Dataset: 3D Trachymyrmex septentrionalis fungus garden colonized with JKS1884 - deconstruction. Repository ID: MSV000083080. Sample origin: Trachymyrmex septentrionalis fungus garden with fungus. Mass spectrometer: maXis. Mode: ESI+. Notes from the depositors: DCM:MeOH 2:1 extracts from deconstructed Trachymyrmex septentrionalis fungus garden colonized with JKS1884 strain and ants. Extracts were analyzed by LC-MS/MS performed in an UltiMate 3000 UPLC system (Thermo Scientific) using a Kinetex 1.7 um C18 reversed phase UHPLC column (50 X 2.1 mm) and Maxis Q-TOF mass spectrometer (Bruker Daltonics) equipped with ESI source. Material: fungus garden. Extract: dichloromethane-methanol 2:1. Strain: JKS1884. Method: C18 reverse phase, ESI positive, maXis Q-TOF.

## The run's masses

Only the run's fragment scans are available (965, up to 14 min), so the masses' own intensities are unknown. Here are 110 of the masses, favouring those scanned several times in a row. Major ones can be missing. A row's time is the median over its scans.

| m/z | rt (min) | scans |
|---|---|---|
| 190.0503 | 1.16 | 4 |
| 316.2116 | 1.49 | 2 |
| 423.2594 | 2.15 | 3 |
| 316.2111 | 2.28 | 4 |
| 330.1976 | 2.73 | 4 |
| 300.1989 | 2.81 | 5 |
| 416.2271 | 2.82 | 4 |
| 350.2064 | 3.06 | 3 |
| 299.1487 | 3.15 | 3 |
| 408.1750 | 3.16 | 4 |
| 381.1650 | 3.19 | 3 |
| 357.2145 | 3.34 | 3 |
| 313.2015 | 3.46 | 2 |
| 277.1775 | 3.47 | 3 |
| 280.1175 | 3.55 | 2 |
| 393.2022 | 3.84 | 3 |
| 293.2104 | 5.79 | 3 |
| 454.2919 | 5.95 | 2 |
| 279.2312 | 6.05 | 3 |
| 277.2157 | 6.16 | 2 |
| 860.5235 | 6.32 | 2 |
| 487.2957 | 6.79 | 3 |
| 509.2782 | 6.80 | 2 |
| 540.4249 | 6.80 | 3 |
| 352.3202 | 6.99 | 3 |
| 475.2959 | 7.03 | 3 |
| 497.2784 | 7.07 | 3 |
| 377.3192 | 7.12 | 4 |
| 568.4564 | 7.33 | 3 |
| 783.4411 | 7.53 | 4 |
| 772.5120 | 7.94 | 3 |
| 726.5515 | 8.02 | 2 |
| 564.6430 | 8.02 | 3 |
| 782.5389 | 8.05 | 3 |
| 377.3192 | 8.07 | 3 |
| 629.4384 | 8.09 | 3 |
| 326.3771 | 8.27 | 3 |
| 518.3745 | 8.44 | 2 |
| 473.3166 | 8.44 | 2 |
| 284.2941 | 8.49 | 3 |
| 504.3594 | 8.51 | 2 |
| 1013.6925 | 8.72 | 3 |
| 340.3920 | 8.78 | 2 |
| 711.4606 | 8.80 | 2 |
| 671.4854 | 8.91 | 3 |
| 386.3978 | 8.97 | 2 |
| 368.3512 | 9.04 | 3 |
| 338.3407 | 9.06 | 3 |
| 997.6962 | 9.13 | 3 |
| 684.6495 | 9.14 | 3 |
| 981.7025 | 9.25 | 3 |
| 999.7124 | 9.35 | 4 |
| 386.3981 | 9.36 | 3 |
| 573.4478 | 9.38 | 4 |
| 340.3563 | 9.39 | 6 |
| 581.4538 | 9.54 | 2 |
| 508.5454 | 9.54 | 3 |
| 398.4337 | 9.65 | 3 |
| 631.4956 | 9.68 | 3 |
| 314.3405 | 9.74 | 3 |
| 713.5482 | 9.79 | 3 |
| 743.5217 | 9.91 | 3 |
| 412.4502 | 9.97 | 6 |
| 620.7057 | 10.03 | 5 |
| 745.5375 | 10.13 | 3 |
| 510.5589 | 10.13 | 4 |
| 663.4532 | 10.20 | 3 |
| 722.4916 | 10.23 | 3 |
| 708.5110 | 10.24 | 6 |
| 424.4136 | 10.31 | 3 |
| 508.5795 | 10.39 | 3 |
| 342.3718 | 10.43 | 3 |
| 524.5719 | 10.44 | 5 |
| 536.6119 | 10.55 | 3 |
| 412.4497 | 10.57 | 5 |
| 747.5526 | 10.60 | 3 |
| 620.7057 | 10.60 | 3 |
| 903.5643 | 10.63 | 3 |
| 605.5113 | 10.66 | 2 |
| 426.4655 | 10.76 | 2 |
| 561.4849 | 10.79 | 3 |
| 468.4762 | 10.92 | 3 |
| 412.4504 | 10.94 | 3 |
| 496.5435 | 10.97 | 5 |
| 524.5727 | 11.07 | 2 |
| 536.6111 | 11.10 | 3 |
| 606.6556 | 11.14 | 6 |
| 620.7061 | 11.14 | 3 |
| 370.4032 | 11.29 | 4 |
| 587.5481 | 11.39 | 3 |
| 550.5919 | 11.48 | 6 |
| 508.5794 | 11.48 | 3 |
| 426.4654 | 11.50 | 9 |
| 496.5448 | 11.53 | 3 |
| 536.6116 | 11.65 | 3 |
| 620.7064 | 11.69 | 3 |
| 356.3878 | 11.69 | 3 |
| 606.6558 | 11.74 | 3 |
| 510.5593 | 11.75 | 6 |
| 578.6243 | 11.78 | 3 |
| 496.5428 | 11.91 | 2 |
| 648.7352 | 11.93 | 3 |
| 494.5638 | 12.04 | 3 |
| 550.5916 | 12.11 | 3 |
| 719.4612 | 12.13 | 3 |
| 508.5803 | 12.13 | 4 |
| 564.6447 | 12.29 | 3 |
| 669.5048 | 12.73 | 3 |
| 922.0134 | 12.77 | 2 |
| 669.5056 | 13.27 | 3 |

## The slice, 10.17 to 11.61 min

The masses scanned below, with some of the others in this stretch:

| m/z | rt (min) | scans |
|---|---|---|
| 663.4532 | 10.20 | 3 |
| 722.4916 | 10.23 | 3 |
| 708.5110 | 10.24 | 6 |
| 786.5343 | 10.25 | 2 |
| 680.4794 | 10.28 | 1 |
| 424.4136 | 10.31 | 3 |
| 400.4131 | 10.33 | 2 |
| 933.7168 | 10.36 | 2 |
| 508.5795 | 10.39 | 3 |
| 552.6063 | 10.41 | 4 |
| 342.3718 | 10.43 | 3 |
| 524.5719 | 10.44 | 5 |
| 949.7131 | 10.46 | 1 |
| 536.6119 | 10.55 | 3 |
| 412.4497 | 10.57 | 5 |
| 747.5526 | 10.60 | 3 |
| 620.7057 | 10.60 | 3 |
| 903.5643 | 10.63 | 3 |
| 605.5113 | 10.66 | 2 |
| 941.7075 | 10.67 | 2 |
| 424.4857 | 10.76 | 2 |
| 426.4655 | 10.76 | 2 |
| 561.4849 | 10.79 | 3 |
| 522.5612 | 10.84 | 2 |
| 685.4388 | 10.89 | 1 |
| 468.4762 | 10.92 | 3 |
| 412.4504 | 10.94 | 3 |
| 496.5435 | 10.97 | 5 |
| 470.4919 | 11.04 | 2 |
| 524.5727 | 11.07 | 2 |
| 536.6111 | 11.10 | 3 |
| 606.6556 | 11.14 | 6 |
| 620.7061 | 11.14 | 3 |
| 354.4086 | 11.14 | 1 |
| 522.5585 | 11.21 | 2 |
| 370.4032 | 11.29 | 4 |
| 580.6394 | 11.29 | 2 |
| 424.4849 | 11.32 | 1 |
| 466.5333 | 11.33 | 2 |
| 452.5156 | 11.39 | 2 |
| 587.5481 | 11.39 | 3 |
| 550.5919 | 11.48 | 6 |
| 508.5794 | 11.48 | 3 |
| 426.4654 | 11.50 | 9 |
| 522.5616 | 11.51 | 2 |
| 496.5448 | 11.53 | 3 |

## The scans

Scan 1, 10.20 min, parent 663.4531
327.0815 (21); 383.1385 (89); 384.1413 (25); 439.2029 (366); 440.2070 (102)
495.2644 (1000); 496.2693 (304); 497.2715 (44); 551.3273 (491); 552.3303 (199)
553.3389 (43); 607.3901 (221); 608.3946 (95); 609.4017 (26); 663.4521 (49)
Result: C42H63O4P, seen as [M+H]+. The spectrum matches Tris(2,4-di-tert-butylphenyl)phosphate, CC(C)(C)c1cc(C(C)(C)C)ccc1OP(=O)(Oc1ccc(C(C)(C)C)cc1C(C)(C)C)Oc1ccc(C(C)(C)C)cc1C(C)(C)C (MSI level 2). Belongs to Organic phosphoric acids and derivatives.
Peak formulas, by exact mass: 439.2029 = C26H32O4P+ | 495.2644 = C30H40O4P+ | 551.3273 = C34H48O4P+ | 607.3901 = C38H56O4P+ | 663.4521 = C42H64O4P+ (precursor)

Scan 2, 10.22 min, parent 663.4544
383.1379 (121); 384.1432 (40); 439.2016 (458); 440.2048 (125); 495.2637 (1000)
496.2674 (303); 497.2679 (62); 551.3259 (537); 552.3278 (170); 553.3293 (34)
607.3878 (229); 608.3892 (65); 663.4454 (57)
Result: Best ion formula, uncertain: C42H64O4P+. Another ion of the same compound would help confirm this.

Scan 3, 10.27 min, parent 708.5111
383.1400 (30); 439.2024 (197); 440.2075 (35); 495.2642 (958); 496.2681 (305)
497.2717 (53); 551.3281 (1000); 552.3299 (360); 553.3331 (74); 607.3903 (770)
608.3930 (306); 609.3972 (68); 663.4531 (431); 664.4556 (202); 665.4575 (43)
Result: Losses from the precursor: C2H7N to 663.4531. Candidate ion formulas, none certain: C44H71NO4P+ 0.09.

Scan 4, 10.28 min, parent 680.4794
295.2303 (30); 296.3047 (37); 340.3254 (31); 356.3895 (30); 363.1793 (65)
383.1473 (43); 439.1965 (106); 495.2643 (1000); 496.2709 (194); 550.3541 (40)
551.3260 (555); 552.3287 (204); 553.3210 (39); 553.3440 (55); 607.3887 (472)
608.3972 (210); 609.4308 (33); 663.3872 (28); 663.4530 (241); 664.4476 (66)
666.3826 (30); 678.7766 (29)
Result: Elutes with scan 1, and the two masses fit one molecule, C42H63O4P, as [M+H]+ there and [M+NH4]+ here. Likely Tris(2,4-di-tert-butylphenyl)phosphate, CC(C)(C)c1ccc(OP(=O)(Oc2ccc(C(C)(C)C)cc2C(C)(C)C)Oc2ccc(C(C)(C)C)cc2C(C)(C)C)c(C(C)(C)C)c1 (C42H63O4P, [M+NH4]+).

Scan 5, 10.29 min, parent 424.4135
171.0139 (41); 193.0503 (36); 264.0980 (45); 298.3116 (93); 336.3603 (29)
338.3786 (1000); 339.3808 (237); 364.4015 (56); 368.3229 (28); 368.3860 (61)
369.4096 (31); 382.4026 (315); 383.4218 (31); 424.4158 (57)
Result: Best ion formula, uncertain: C27H54NO2+. A better scan would help confirm this. (p = 0.70).
Peak formulas, by exact mass: 298.3116 = C19H40NO+ | 338.3786 = C23H48N+ | 424.4158 = C27H54NO2+ (precursor)

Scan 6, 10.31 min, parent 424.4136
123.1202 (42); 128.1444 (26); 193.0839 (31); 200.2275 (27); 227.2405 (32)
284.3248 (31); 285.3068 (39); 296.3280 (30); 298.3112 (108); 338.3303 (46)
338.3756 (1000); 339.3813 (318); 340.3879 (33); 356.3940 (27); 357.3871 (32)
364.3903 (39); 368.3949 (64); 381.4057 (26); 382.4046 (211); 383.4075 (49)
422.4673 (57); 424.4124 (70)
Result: Best ion formula, uncertain: C27H54NO2+. A better scan would help confirm this.

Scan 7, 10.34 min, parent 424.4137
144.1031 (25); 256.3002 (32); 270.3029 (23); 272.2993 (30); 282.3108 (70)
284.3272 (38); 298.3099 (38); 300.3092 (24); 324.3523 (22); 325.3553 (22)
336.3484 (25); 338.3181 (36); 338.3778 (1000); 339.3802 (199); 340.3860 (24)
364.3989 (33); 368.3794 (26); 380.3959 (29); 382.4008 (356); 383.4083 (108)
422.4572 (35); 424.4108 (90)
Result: Best ion formula, uncertain: C27H54NO2+. A better scan would help confirm this. (p = 0.70).
Peak formulas, by exact mass: 338.3778 = C23H48N+

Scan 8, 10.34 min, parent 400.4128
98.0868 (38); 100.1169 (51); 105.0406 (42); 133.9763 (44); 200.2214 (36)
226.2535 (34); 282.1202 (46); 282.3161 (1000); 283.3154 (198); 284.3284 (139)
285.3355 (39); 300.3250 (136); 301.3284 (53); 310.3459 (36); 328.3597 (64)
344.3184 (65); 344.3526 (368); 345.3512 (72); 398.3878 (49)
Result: Losses from the precursor: C4H8 to 344.3526. Candidate ion formulas, none certain: C25H54NO2+ 0.43.

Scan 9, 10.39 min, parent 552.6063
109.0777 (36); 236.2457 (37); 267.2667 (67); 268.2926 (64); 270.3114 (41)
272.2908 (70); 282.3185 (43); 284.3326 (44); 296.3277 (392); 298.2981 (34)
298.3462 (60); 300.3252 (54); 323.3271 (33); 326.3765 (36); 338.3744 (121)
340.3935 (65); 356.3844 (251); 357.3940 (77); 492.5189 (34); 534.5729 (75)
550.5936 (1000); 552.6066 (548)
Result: The ion is C37H78NO+. A better scan would help confirm this.

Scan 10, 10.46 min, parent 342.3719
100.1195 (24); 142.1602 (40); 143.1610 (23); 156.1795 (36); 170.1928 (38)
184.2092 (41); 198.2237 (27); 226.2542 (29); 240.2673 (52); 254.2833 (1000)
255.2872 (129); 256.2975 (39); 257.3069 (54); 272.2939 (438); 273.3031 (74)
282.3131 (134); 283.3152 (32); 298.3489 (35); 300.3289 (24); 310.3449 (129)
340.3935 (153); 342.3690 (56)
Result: Candidate ion formulas, none certain: C22H48NO+ 0.42.

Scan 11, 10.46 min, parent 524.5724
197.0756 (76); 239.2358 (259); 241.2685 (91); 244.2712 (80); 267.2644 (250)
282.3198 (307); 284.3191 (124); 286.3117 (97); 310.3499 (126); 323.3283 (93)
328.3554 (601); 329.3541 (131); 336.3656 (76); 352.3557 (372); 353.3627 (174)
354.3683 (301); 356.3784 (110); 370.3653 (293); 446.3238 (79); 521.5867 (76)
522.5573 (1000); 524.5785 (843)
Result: Best ion formula, uncertain: C35H74NO+. A better scan would help confirm this.

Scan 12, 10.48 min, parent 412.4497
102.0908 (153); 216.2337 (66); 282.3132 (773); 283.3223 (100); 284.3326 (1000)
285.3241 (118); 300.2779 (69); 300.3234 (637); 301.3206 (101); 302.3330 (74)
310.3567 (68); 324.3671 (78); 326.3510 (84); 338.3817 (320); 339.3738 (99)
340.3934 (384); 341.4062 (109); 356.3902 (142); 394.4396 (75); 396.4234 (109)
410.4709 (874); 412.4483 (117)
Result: Best ion formula, uncertain: C27H58NO+. A better scan would help confirm this.

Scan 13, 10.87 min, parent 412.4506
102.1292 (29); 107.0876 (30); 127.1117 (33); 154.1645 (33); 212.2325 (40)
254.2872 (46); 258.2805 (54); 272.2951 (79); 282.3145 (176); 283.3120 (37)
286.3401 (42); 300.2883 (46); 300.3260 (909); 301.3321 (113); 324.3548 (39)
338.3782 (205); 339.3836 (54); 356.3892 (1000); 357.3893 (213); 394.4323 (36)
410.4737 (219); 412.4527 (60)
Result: The ion is C27H58NO+. (p = 0.94).
Peak formulas, by exact mass: 258.2805 = C16H36NO+ | 272.2951 = C17H38NO+ | 300.3260 = C19H42NO+ | 338.3782 = C23H48N+ | 356.3892 = C23H50NO+ | 412.4527 = C27H58NO+ (precursor)

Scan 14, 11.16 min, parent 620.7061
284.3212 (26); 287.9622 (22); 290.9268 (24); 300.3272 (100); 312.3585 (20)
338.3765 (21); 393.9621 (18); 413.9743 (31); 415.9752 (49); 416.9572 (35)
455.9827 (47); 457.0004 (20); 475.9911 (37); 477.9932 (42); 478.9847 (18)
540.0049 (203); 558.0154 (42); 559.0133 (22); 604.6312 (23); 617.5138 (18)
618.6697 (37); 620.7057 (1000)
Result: Likely inorganic or metal-containing ion. A better scan would help confirm this. (p = 0.78)

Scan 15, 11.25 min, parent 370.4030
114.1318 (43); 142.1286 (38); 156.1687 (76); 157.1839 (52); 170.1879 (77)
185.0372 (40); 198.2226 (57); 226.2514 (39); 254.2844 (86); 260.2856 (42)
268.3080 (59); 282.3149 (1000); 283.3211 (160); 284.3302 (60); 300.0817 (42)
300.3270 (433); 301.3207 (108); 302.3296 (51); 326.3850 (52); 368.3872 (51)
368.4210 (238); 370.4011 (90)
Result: Best ion formula, uncertain: C24H52NO+. A better scan would help confirm this. (p = 0.76).
Peak formulas, by exact mass: 198.2226 = C13H28N+ | 254.2844 = C17H36N+ | 282.3149 = C19H40N+ | 284.3302 = C19H42N+ | 300.3270 = C19H42NO+ | 370.4011 = C24H52NO+ (precursor)

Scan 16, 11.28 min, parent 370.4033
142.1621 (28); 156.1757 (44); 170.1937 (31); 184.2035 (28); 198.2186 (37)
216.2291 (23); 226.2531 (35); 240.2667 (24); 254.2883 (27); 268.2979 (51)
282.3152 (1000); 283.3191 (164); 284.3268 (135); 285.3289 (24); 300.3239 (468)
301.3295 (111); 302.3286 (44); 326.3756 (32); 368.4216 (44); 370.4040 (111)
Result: Best ion formula, uncertain: C24H52NO+. A better scan would help confirm this. (p = 0.76).
Peak formulas, by exact mass: 156.1757 = C10H22N+ | 282.3152 = C19H40N+ | 370.4040 = C24H52NO+ (precursor)

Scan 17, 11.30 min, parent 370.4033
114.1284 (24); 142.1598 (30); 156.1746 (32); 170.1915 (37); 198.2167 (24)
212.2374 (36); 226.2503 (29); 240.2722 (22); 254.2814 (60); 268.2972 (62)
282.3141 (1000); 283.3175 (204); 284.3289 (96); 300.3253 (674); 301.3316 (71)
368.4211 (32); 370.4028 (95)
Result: Best ion formula, uncertain: C24H52NO+. A better scan would help confirm this.

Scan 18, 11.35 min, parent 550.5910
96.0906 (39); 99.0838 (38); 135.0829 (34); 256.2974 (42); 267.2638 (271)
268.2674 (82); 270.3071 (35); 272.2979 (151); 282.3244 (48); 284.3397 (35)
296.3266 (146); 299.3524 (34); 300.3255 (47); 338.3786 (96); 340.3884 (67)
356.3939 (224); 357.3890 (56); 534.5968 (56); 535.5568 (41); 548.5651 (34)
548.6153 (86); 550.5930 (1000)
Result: Best ion formula, uncertain: C37H76NO+. A better scan would help confirm this.

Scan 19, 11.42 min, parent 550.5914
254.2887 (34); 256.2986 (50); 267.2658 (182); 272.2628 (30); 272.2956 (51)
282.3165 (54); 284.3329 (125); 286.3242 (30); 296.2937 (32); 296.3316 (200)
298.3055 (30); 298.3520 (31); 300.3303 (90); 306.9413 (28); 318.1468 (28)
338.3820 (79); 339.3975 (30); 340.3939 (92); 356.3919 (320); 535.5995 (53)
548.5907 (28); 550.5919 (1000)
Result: Best ion formula, uncertain: C37H76NO+. A better scan would help confirm this.

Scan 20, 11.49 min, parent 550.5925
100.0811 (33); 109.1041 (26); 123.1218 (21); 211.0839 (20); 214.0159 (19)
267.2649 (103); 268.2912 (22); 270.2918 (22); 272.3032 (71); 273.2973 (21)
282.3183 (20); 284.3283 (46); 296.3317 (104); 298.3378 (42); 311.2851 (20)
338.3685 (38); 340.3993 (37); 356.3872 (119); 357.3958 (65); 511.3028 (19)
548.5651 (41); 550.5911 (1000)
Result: Best ion formula, uncertain: C37H76NO+. A better scan would help confirm this.

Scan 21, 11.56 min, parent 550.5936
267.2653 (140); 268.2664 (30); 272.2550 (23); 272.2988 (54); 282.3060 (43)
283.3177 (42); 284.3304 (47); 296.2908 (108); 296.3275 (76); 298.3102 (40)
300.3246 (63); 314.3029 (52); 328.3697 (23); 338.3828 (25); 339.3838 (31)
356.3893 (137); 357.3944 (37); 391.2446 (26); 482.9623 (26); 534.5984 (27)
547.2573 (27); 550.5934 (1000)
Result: Best ion formula, uncertain: C37H76NO+. A better scan would help confirm this.

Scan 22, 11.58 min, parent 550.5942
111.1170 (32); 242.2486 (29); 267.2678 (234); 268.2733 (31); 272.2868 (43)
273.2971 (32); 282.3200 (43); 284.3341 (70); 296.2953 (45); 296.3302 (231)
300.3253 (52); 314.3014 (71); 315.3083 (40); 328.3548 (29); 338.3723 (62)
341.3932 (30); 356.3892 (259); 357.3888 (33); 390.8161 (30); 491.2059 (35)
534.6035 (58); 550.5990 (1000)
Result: Fragments with one fitting formula: 111.1170 C8H15+. Candidate ion formulas, none certain: C37H76NO+ 0.44.

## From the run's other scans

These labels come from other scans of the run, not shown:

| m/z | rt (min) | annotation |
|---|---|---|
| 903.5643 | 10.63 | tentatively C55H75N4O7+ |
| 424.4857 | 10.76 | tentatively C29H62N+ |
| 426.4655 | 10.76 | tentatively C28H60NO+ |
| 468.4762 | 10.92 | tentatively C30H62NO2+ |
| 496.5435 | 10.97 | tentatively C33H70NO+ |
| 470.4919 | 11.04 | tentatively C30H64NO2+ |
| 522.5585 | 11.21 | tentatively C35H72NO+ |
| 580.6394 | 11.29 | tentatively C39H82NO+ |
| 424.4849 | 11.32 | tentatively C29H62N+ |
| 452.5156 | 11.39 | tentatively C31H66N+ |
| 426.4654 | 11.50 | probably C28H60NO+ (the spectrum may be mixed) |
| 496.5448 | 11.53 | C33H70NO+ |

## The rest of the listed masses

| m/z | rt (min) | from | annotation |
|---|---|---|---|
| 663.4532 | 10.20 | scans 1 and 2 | putatively Tris(2,4-di-tert-butylphenyl)phosphate, C42H63O4P [M+H]+, usually a lab contaminant |
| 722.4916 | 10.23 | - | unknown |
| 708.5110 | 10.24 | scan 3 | unknown |
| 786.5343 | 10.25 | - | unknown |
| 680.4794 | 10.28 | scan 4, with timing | probably [M+NH4]+ of the molecule that gives 663.4532 (putatively Tris(2,4-di-tert-butylphenyl)phosphate), usually a lab contaminant |
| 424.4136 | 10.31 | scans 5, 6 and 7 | tentatively C27H54NO2+ |
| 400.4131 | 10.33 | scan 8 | unknown |
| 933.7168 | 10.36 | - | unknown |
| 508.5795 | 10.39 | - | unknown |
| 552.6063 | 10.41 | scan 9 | probably C37H78NO+ |
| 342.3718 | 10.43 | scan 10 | unknown |
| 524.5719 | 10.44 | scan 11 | tentatively C35H74NO+ |
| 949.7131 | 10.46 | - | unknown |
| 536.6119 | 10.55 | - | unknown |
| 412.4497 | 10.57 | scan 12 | tentatively C27H58NO+ |
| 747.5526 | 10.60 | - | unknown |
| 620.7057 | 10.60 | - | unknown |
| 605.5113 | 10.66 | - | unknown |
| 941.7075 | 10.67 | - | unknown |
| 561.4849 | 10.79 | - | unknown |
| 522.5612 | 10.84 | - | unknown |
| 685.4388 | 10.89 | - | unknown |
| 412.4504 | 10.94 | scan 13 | C27H58NO+ |
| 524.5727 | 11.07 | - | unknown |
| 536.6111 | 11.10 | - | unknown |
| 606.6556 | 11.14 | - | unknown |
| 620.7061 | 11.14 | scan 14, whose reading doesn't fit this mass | unknown |
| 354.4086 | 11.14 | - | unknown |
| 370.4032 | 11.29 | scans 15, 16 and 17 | tentatively C24H52NO+ |
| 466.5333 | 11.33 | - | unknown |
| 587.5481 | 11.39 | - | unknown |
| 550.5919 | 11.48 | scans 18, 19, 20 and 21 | tentatively C37H76NO+ |
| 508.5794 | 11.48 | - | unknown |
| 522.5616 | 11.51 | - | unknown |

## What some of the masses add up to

- At 10.20 min, 2 masses probably come from one molecule, putatively Tris(2,4-di-tert-butylphenyl)phosphate (C42H63O4P), usually a lab contaminant: 663.4532 [M+H]+ and 680.4794 [M+NH4]+.